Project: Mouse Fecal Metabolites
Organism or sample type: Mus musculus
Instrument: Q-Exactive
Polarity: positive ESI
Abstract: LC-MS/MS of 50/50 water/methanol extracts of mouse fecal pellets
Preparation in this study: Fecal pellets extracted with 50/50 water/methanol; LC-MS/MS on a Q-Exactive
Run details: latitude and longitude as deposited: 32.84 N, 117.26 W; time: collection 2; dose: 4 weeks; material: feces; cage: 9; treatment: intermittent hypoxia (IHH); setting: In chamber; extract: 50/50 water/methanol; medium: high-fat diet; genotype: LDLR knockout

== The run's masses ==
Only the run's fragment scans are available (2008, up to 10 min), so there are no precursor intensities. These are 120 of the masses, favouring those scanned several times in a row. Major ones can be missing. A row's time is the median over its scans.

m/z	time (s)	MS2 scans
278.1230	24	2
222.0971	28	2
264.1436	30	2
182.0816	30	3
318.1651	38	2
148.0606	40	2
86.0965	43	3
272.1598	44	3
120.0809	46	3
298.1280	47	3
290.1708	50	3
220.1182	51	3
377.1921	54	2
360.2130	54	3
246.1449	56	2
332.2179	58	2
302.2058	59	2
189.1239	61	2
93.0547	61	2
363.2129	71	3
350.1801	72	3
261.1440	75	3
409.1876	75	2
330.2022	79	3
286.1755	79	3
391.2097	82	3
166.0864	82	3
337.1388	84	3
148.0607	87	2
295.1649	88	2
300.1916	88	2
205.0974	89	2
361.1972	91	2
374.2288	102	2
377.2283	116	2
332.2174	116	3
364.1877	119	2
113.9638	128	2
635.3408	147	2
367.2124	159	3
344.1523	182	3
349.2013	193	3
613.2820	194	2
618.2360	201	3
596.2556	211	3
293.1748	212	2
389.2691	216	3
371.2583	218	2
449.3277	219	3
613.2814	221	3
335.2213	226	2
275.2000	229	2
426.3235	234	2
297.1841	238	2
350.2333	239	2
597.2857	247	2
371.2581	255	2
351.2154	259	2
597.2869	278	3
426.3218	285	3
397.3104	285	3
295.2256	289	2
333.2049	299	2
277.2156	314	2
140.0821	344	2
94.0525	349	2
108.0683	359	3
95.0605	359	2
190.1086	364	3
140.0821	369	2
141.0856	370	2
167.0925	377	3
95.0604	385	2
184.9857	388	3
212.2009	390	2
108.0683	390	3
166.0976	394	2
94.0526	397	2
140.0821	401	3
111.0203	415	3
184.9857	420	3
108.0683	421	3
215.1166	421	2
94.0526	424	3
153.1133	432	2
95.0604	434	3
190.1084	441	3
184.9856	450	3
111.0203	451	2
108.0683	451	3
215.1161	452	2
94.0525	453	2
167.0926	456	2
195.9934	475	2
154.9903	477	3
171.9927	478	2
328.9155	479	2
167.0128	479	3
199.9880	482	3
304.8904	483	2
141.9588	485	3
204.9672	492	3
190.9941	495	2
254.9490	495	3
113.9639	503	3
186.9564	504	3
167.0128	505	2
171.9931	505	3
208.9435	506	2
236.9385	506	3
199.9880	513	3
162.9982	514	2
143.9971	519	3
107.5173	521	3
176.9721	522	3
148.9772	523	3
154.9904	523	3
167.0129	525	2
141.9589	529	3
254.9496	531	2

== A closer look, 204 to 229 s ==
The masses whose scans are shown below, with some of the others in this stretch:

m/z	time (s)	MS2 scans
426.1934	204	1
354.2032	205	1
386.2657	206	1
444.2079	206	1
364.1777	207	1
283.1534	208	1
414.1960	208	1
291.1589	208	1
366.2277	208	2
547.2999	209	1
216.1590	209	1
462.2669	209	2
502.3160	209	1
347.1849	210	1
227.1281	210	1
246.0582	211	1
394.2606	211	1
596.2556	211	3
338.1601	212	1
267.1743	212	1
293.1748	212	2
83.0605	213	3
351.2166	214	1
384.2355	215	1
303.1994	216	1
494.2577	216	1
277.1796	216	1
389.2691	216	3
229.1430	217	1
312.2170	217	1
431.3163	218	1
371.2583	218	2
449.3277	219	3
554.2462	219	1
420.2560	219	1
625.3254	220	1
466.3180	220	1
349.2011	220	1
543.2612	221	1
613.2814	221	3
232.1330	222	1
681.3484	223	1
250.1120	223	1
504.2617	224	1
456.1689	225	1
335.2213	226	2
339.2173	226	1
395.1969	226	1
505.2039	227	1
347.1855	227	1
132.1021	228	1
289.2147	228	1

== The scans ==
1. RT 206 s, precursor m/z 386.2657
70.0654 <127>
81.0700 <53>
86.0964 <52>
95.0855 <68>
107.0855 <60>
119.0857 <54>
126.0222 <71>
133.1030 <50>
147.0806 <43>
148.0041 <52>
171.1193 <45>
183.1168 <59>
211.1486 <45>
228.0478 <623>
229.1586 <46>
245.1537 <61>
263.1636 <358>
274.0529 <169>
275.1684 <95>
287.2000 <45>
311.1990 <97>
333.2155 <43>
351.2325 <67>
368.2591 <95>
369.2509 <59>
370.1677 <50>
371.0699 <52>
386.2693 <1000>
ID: Ion formula probably C24H36NO3+.

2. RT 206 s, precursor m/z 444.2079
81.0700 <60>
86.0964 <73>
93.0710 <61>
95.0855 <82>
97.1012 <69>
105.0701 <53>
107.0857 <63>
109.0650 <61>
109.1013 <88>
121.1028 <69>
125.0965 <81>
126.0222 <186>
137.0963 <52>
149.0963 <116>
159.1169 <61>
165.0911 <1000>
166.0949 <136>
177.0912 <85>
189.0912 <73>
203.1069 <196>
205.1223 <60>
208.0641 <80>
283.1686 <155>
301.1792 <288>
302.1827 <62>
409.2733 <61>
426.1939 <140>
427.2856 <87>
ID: Fragments with one fitting formula: 159.1169 C12H15+, 109.1013 C8H13+, 107.0857 C8H11+, 105.0701 C8H9+, 97.1012 C7H13+, 95.0855 C7H11+, 93.0710 C7H9+, 86.0964 C5H12N+, 81.0700 C6H9+.

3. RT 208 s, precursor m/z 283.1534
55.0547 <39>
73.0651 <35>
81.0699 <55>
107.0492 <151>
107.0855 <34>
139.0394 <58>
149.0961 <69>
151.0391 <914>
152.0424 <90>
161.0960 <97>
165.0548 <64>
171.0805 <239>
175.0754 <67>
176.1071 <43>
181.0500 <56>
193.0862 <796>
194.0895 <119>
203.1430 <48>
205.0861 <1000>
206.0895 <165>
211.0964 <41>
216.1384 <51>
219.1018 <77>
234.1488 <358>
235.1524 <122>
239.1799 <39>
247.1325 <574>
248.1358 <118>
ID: C15H23O5+; most likely C15H22O5 as [M+H]+. No structure assigned. Confidence 0.86.
Peak assignments: 81.0699 = C6H9+; 107.0492 = C7H7O+; 139.0394 = C7H7O3+; 149.0961 = C10H13O+; 151.0391 = C8H7O3+; 161.0960 = C11H13O+; 165.0548 = C9H9O3+; 171.0805 = C12H11O+; 181.0500 = C9H9O4+; 193.0862 = C11H13O3+ loss of C4H10O2; 203.1430 = C14H19O+ loss of CH4O4; 205.0861 = C12H13O3+; 211.0964 = C11H15O4+ loss of C4H8O; 219.1018 = C13H15O3+; 247.1325 = C15H19O3+ loss of 2 H2O

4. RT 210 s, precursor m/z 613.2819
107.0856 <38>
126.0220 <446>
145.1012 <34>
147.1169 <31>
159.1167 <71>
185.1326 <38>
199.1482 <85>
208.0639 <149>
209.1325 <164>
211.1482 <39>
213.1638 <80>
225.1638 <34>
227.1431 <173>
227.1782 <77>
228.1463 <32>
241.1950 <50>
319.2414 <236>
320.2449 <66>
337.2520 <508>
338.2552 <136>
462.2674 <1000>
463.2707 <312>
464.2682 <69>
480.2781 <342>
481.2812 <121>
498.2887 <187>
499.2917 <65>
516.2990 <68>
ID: [M+NH4]+ of C26H45NO10S2; a weak lead is 3-Sulfocholyltaurine, CC(CCC(=O)NCCS(=O)(=O)O)C1CCC2C3C(O)CC4CC(OS(=O)(=O)O)CCC4(C)C3CC(O)C12C or something close to it. Confidence 0.52.
Peak assignments: 126.0220 = C2H8NO3S+; 159.1167 = C12H15+; 199.1482 = C15H19+; 208.0639 = C7H14NO4S+; 213.1638 = C16H21+; 227.1431 = C16H19O+; 227.1782 = C17H23+; 241.1950 = C18H25+; 462.2674 = C22H40NO9+; 464.2682 = C22H42NO7S+; 498.2887 = C23H48NO6S2+; 516.2990 = C26H46NO7S+ loss of H3NO3S
Possible structures for C26H45NO10S2 [M+NH4]+ (probability): 3-Sulfocholyltaurine, CC(CCC(=O)NCCS(=O)(=O)O)C1CCC2C3C(O)CC4CC(OS(=O)(=O)O)CCC4(C)C3CC(O)C12C, p=0.28; CC(CCC(=O)NCCS(=O)(=O)O)C1CCC2C3C(OS(=O)(=O)O)CC4CC(O)CCC4(C)C3CC(O)C12C, p=0.14; CC(CCC(=O)NCCS(=O)(=O)O)C1CCC2C3C(O)CC4CC(O)CCC4(C)C3CC(OS(=O)(=O)O)C12C (in silico), p=0.03; other, p=0.55

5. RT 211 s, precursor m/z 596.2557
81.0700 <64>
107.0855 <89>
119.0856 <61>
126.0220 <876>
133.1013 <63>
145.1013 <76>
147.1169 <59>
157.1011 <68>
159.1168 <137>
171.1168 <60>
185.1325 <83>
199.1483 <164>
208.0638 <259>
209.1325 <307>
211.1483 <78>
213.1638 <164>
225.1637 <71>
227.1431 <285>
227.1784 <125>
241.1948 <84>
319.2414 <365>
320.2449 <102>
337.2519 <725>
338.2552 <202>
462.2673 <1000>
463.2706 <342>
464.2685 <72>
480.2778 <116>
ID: [M+H]+ of C26H45NO10S2; a weak lead is 3-Sulfocholyltaurine, CC(CCC(=O)NCCS(=O)(=O)O)C1CCC2C3C(O)CC4CC(OS(=O)(=O)O)CCC4(C)C3CC(O)C12C or something close to it. Confidence 0.52. Class: Steroids and steroid derivatives.
Peak assignments: 81.0700 = C6H9+; 107.0855 = C8H11+; 119.0856 = C9H11+; 126.0220 = C2H8NO3S+; 133.1013 = C10H13+; 145.1013 = C11H13+; 147.1169 = C11H15+; 157.1011 = C12H13+; 159.1168 = C12H15+; 171.1168 = C13H15+; 185.1325 = C14H17+; 199.1483 = C15H19+; 208.0638 = C7H14NO4S+; 209.1325 = C16H17+; 211.1483 = C16H19+; 213.1638 = C16H21+; 225.1637 = C17H21+; 227.1431 = C16H19O+; 227.1784 = C17H23+; 241.1948 = C18H25+; 319.2414 = C24H31+; 337.2519 = C24H33O+; 462.2673 = C22H40NO9+; 464.2685 = C22H42NO7S+; 480.2778 = C22H42NO10+
Possible structures for C26H45NO10S2 [M+H]+ (probability): 3-Sulfocholyltaurine, CC(CCC(=O)NCCS(=O)(=O)O)C1CCC2C3C(O)CC4CC(OS(=O)(=O)O)CCC4(C)C3CC(O)C12C, p=0.40; CC(CCC(=O)NCCS(=O)(=O)O)C1CCC2C3C(OS(=O)(=O)O)CC4CC(O)CCC4(C)C3CC(O)C12C, p=0.13; CC(CCC(=O)NCCS(=O)(=O)O)C1CCC2C3C(OS(=O)(=O)O)C(O)C4CC(O)CCC4(C)C3CCC12C, p=0.06; other, p=0.41

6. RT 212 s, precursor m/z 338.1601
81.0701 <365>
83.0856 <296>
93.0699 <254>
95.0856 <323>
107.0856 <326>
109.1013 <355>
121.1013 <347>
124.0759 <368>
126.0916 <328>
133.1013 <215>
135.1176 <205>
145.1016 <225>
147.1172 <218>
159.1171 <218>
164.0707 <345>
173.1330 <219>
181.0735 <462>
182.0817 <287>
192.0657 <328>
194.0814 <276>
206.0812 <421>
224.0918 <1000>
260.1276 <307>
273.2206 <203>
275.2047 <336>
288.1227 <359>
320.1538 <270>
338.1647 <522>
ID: Formula candidates: C17H24NO6+, score 0.59. Assuming C17H24NO6+: peaks explained: 288.1227 C16H18NO4+, 260.1276 C15H18NO3+, 224.0918 C11H14NO4+, 206.0812 C11H12NO3+, 194.0814 C10H12NO3+, 192.0657 C10H10NO3+, 182.0817 C9H12NO3+, 173.1330 C13H17+, 164.0707 C9H10NO2+, 159.1171 C12H15+, 147.1172 C11H15+, 145.1016 C11H13+, 135.1176 C10H15+, 133.1013 C10H13+, 121.1013 C9H13+, 109.1013 C8H13+, 107.0856 C8H11+, 95.0856 C7H11+, 93.0699 C7H9+, 83.0856 C6H11+, 81.0701 C6H9+.

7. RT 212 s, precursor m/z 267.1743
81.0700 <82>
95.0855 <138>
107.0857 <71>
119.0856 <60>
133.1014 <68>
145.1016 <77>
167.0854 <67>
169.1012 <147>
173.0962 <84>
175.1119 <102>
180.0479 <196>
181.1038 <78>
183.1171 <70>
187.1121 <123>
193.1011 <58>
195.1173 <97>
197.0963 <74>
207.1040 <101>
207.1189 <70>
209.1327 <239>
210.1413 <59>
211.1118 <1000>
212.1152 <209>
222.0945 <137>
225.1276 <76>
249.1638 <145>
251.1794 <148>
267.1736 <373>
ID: [M+H-H2O]+ of C19H24O2; probably Methyltrienolone, CC1(O)CCC2C3CCC4=CC(=O)CCC4=C3C=CC21C or a near isomer. Confidence 0.82.
Peak assignments: 81.0700 = C6H9+; 95.0855 = C7H11+; 107.0857 = C8H11+; 119.0856 = C9H11+; 133.1014 = C10H13+; 145.1016 = C11H13+; 167.0854 = C13H11+; 169.1012 = C13H13+ loss of C6H10O; 173.0962 = C12H13O+ loss of C7H10; 175.1119 = C12H15O+ loss of C7H8; 183.1171 = C14H15+ loss of C5H8O; 187.1121 = C13H15O+ loss of C6H8; 193.1011 = C15H13+ loss of C4H10O; 195.1173 = C15H15+ loss of C4H8O; 197.0963 = C14H13O+ loss of C5H10; 209.1327 = C16H17+ loss of C3H6O; 211.1118 = C15H15O+ loss of C4H8; 225.1276 = C16H17O+ loss of C3H6; 249.1638 = C19H21+ loss of H2O; 267.1736 = C19H23O+ (precursor)
Possible structures (probability): Methyltrienolone, CC1(O)CCC2C3CCC4=CC(=O)CCC4=C3C=CC21C as [M+H-H2O]+, p=0.33; CC1CC=C2C3=C(CCC21)C1(C)CCC(=O)C=C1C=C3 as [M+H]+, p=0.03; other, p=0.64

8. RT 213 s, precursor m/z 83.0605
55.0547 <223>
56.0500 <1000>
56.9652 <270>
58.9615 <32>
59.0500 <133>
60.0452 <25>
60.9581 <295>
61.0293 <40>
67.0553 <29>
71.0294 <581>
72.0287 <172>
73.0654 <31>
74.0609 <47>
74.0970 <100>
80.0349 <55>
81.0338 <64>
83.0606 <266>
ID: Ion formula C4H7N2+; adduct and structure open. This scan alone may not settle the call. Much of the strong signal is not assigned to this ion.

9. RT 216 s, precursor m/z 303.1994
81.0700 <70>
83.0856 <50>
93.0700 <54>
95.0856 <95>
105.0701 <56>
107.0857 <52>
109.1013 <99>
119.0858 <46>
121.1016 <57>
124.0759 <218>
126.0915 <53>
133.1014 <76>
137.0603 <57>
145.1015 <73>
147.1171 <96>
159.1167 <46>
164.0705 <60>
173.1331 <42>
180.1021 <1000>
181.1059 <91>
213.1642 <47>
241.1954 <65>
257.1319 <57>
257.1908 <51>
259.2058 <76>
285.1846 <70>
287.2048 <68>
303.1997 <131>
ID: Fragments with one fitting formula: 109.1013 C8H13+, 95.0856 C7H11+, 93.0700 C7H9+, 81.0700 C6H9+.

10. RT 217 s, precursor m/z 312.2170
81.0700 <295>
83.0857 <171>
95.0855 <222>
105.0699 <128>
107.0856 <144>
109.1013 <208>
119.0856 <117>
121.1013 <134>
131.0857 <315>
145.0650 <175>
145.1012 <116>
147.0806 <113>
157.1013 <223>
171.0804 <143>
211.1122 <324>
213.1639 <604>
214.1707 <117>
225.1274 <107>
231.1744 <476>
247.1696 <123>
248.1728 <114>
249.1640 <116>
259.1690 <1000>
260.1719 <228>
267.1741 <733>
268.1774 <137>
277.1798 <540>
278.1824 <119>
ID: C17H30NO4+; most likely C17H26O4 as [M+NH4]+. No structure assigned. Confidence 0.83.
Peak assignments: 81.0700 = C6H9+; 83.0857 = C6H11+; 95.0855 = C7H11+; 105.0699 = C8H9+; 107.0856 = C8H11+; 109.1013 = C8H13+; 119.0856 = C9H11+; 121.1013 = C9H13+; 131.0857 = C10H11+; 145.0650 = C10H9O+; 145.1012 = C11H13+; 147.0806 = C10H11O+; 157.1013 = C12H13+; 171.0804 = C12H11O+; 213.1639 = C16H21+; 214.1707 = C16H22+•; 231.1744 = C16H23O+; 247.1696 = C16H23O2+; 259.1690 = C17H23O2+ loss of 2 H2O + NH3; 277.1798 = C17H25O3+ loss of H2O + NH3

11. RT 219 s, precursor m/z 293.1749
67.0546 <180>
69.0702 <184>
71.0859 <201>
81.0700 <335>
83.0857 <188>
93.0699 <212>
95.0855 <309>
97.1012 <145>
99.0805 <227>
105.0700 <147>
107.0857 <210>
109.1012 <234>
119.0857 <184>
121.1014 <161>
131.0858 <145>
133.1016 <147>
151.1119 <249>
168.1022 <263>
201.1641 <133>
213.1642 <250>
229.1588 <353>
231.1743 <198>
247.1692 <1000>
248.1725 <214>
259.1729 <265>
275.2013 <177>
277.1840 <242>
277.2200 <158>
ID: C17H25O4+; most likely C17H24O4 as [M+H]+. No structure assigned. Confidence 0.70.
Peak assignments: 67.0546 = C5H7+; 69.0702 = C5H9+; 71.0859 = C5H11+; 81.0700 = C6H9+; 83.0857 = C6H11+; 93.0699 = C7H9+; 95.0855 = C7H11+; 97.1012 = C7H13+; 99.0805 = C6H11O+; 105.0700 = C8H9+; 107.0857 = C8H11+; 109.1012 = C8H13+; 119.0857 = C9H11+; 121.1014 = C9H13+; 131.0858 = C10H11+; 133.1016 = C10H13+; 151.1119 = C10H15O+; 201.1641 = C15H21+ loss of C2H4O4; 213.1642 = C16H21+ loss of CH4O4; 229.1588 = C16H21O+ loss of CH2O2 + H2O; 231.1743 = C16H23O+ loss of CH2O3; 247.1692 = C16H23O2+ loss of CH2O2

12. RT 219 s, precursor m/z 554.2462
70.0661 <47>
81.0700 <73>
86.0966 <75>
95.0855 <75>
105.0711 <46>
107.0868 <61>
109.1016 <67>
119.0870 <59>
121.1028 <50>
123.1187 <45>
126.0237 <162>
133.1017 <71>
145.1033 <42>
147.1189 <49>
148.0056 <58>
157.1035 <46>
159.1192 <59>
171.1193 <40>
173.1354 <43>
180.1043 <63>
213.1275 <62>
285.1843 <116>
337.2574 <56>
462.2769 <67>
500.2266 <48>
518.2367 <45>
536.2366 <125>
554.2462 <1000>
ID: Losses from the precursor: H2O to 536.2366. Fragments with one fitting formula: 133.1017 C10H13+, 109.1016 C8H13+, 105.0711 C8H9+, 95.0855 C7H11+, 86.0966 C5H12N+, 81.0700 C6H9+, 70.0661 C4H8N+.

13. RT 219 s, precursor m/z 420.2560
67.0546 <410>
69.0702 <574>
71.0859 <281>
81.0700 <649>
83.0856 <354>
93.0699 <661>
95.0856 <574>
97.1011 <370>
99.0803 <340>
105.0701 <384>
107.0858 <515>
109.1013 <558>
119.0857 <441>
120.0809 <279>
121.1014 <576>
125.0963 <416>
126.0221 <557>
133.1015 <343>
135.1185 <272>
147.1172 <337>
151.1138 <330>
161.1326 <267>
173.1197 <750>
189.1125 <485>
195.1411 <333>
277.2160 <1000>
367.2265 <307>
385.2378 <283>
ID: Formula candidates: C24H38NO3S+, score 0.55. The first would be C24H37NO3S as [M+H]+. Assuming C24H38NO3S+: fragments: 277.2160 C18H29O2+, 161.1326 C12H17+, 147.1172 C11H15+, 133.1015 C10H13+, 126.0221 C2H8NO3S+, 125.0963 C8H13O+, 121.1014 C9H13+, 120.0809 C8H10N+, 119.0857 C9H11+, 109.1013 C8H13+, 107.0858 C8H11+, 105.0701 C8H9+, 99.0803 C6H11O+, 97.1011 C7H13+, 95.0856 C7H11+, 93.0699 C7H9+, 83.0856 C6H11+, 81.0700 C6H9+, 71.0859 C5H11+, 69.0702 C5H9+, 67.0546 C5H7+.

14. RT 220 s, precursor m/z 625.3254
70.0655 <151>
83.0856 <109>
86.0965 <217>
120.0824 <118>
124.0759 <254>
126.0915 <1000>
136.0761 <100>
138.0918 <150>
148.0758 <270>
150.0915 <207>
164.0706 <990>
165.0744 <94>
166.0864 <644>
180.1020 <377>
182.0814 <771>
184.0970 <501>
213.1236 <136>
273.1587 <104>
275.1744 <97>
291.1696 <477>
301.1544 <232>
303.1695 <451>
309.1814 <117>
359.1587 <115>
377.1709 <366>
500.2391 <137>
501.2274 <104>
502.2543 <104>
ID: Ion formula probably C33H45N4O8+. Confidence 0.74.
Peak assignments: 70.0655 = C4H8N+; 83.0856 = C6H11+; 86.0965 = C5H12N+; 124.0759 = C7H10NO+; 126.0915 = C7H12NO+; 136.0761 = C8H10NO+; 138.0918 = C8H12NO+; 148.0758 = C9H10NO+; 150.0915 = C9H12NO+; 164.0706 = C9H10NO2+; 166.0864 = C9H12NO2+; 180.1020 = C10H14NO2+; 182.0814 = C9H12NO3+; 184.0970 = C9H14NO3+; 213.1236 = C10H17N2O3+; 273.1587 = C16H21N2O2+; 275.1744 = C16H23N2O2+; 291.1696 = C16H23N2O3+; 301.1544 = C17H21N2O3+; 303.1695 = C17H23N2O3+; 309.1814 = C16H25N2O4+; 377.1709 = C19H25N2O6+; 500.2391 = C26H34N3O7+; 501.2274 = C31H33O6+; 502.2543 = C26H36N3O7+

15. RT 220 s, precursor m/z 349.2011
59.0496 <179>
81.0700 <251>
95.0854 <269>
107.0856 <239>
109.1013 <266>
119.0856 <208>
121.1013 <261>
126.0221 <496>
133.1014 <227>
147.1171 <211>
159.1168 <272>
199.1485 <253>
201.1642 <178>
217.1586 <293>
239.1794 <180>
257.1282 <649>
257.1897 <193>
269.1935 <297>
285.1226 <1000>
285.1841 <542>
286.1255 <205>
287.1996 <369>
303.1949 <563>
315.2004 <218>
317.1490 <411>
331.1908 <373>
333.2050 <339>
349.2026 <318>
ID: C20H29O5+; most likely C20H28O5 as [M+H]+. No structure assigned. Confidence 0.89.
Peak assignments: 59.0496 = C3H7O+; 81.0700 = C6H9+; 95.0854 = C7H11+; 107.0856 = C8H11+; 109.1013 = C8H13+; 119.0856 = C9H11+; 121.1013 = C9H13+; 133.1014 = C10H13+; 147.1171 = C11H15+; 159.1168 = C12H15+; 199.1485 = C15H19+; 201.1642 = C15H21+; 217.1586 = C15H21O+; 239.1794 = C18H23+; 257.1897 = C18H25O+ loss of C2H4O4; 285.1841 = C19H25O2+ loss of CH2O2 + H2O; 287.1996 = C19H27O2+ loss of CH2O3; 303.1949 = C19H27O3+ loss of CH2O2; 331.1908 = C20H27O4+ loss of H2O; 349.2026 = C20H29O5+ (precursor)

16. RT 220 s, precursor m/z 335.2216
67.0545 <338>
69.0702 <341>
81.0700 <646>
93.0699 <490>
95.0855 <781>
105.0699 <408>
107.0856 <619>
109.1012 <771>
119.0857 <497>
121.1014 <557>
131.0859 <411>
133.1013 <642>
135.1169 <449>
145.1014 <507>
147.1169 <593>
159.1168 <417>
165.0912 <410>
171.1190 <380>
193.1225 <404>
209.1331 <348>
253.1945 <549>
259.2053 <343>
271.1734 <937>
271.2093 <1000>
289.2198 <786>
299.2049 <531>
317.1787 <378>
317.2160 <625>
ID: C20H31O4+; most likely C20H30O4 as [M+H]+. No structure assigned. Confidence 0.91.
Peak assignments: 67.0545 = C5H7+; 69.0702 = C5H9+; 81.0700 = C6H9+; 93.0699 = C7H9+; 95.0855 = C7H11+; 105.0699 = C8H9+; 107.0856 = C8H11+; 109.1012 = C8H13+; 119.0857 = C9H11+; 121.1014 = C9H13+; 131.0859 = C10H11+; 133.1013 = C10H13+; 135.1169 = C10H15+; 145.1014 = C11H13+; 147.1169 = C11H15+; 159.1168 = C12H15+; 165.0912 = C10H13O2+; 193.1225 = C12H17O2+; 253.1945 = C19H25+; 259.2053 = C18H27O+ loss of C2H4O3
Possible structures for C20H30O4 [M+H]+ (probability): Agathic acid, C=C1CCC2C(C)(C(=O)O)CCCC2(C)C1CCC(C)=CC(=O)O, p=0.17; C=CC1(C)CC(O)C2(CCC3C(C)(C(=O)O)CCCC3(C)C2=O)C1, p=0.11; CC1(C(=O)O)CCCC2(C)C3CCC4CC3(CCC12)CC4C(=O)O, p=0.07; other, p=0.65

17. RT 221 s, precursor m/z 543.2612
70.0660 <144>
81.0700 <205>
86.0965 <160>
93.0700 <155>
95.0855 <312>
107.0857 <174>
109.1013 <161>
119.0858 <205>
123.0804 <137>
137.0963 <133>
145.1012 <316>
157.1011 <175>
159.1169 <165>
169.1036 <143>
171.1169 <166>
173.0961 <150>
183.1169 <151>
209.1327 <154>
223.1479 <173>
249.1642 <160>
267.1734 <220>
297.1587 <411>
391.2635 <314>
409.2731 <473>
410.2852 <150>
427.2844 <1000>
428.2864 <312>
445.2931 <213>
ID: Fragments with one fitting formula: 171.1169 C13H15+, 159.1169 C12H15+, 157.1011 C12H13+, 145.1012 C11H13+, 119.0858 C9H11+, 109.1013 C8H13+, 107.0857 C8H11+, 95.0855 C7H11+, 93.0700 C7H9+, 86.0965 C5H12N+, 81.0700 C6H9+, 70.0660 C4H8N+.

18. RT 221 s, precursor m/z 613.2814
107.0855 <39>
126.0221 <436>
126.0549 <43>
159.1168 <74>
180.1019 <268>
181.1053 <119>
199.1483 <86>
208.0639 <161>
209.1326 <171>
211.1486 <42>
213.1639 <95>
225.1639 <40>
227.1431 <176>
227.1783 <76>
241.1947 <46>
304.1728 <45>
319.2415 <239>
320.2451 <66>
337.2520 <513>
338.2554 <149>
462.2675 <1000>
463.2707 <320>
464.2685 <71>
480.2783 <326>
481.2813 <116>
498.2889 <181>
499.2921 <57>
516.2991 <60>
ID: [M+NH4]+ of C26H45NO10S2; a weak lead is 3-Sulfocholyltaurine, CC(CCC(=O)NCCS(=O)(=O)O)C1CCC2C3C(O)CC4CC(OS(=O)(=O)O)CCC4(C)C3CC(O)C12C or something close to it. Confidence 0.52. Class: Steroids and steroid derivatives.
Peak assignments: 126.0221 = C2H8NO3S+; 126.0549 = C6H8NO2+; 159.1168 = C12H15+; 180.1019 = C10H14NO2+; 199.1483 = C15H19+; 208.0639 = C7H14NO4S+; 211.1486 = C16H19+; 213.1639 = C16H21+; 225.1639 = C17H21+; 227.1431 = C16H19O+; 227.1783 = C17H23+; 241.1947 = C18H25+; 304.1728 = C18H26NOS+; 462.2675 = C22H40NO9+; 464.2685 = C22H42NO7S+; 498.2889 = C23H48NO6S2+; 516.2991 = C26H46NO7S+ loss of H3NO3S
Possible structures for C26H45NO10S2 [M+NH4]+ (probability): 3-Sulfocholyltaurine, CC(CCC(=O)NCCS(=O)(=O)O)C1CCC2C3C(O)CC4CC(OS(=O)(=O)O)CCC4(C)C3CC(O)C12C, p=0.28; CC(CCC(=O)NCCS(=O)(=O)O)C1CCC2C3C(OS(=O)(=O)O)CC4CC(O)CCC4(C)C3CC(O)C12C, p=0.14; CC(CCC(=O)NCCS(=O)(=O)O)C1CCC2C3C(O)CC4CC(O)CCC4(C)C3CC(OS(=O)(=O)O)C12C (in silico), p=0.03; other, p=0.55

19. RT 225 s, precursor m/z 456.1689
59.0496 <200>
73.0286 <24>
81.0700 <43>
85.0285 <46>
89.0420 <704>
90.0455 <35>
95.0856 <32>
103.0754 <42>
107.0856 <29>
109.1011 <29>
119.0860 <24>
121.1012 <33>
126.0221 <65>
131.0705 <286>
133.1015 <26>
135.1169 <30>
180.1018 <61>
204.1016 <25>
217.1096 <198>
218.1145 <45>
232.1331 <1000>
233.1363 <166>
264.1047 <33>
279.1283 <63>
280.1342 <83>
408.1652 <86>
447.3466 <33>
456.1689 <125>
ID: Fragments with one fitting formula: 59.0496 C3H7O+. Formula candidates: C21H30NO8S+, score 0.20.

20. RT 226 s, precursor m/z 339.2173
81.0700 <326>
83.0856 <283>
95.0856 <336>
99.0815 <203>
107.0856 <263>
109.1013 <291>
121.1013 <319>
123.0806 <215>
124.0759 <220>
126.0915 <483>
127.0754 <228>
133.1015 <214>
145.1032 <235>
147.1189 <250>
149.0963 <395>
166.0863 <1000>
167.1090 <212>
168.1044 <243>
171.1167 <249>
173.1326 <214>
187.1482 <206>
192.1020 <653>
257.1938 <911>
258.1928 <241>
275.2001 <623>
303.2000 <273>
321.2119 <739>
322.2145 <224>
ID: Ion formula C19H31O5+; adduct and structure open. This scan alone may not settle the call.

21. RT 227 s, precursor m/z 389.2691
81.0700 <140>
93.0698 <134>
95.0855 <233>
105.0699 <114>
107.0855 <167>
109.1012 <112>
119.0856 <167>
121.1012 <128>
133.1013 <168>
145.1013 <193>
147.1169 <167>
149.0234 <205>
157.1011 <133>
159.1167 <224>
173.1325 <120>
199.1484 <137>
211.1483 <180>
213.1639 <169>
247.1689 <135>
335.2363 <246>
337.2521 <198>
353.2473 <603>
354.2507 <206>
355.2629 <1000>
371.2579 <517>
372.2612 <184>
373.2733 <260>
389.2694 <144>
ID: Ion formula C24H37O4+; adduct and structure open. Confidence 1.00. Class: Steroids and steroid derivatives. Possibly formed in the source.
Peak assignments: 81.0700 = C6H9+; 93.0698 = C7H9+; 95.0855 = C7H11+; 105.0699 = C8H9+; 107.0855 = C8H11+; 109.1012 = C8H13+; 119.0856 = C9H11+; 121.1012 = C9H13+; 133.1013 = C10H13+; 145.1013 = C11H13+; 147.1169 = C11H15+; 149.0234 = C8H5O3+; 157.1011 = C12H13+; 159.1167 = C12H15+; 173.1325 = C13H17+; 199.1484 = C15H19+; 211.1483 = C16H19+; 213.1639 = C16H21+; 247.1689 = C16H23O2+; 335.2363 = C24H31O+ loss of 3 H2O; 353.2473 = C24H33O2+ loss of 2 H2O; 371.2579 = C24H35O3+ loss of H2O; 389.2694 = C24H37O4+ (precursor)

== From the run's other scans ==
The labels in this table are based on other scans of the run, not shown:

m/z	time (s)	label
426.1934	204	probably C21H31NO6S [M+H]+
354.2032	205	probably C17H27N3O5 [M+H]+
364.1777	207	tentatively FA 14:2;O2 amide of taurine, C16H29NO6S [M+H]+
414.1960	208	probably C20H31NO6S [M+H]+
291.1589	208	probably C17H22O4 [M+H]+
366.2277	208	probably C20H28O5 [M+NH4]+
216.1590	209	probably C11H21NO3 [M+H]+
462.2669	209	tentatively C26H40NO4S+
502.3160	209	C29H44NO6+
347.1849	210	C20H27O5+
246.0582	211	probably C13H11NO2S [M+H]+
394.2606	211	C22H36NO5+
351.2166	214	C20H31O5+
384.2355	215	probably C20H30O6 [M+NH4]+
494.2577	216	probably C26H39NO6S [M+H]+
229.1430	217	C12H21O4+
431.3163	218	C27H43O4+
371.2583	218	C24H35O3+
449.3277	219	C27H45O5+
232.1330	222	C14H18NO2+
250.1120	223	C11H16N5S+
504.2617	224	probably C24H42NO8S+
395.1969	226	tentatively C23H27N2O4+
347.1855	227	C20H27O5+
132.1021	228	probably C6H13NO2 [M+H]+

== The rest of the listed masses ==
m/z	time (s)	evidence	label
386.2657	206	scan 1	tentatively C24H36NO3+
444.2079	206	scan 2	unknown
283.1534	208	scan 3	probably C15H22O5 [M+H]+
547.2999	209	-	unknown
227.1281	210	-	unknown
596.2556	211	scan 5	tentatively 3-Sulfocholyltaurine or an isomer, C26H45NO10S2 [M+H]+
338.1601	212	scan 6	unknown
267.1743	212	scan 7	likely Methyltrienolone or an isomer, C19H24O2 [M+H-H2O]+
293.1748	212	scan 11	probably C17H24O4 [M+H]+
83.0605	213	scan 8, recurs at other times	probably C4H7N2+ (the spectrum may be mixed) (perhaps background, or a peak's tail)
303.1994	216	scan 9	unknown
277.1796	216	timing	probably [M+H-H2O]+ of the molecule that gives 312.2170 (C17H26O4)
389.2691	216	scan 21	C24H37O4+
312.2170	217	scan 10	probably C17H26O4 [M+NH4]+
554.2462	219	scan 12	unknown
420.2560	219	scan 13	unknown
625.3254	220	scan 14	tentatively C33H45N4O8+
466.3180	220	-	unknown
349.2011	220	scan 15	probably C20H28O5 [M+H]+
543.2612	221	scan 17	unknown
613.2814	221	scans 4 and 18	tentatively 3-Sulfocholyltaurine or an isomer, C26H45NO10S2 [M+NH4]+
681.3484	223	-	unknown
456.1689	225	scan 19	unknown
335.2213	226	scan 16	probably C20H30O4 [M+H]+
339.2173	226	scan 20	probably C19H31O5+
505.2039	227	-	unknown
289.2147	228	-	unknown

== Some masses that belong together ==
- At 217 s, 2 masses probably come from one molecule, C17H26O4: 312.2170 [M+NH4]+ and 277.1796 [M+H-H2O]+.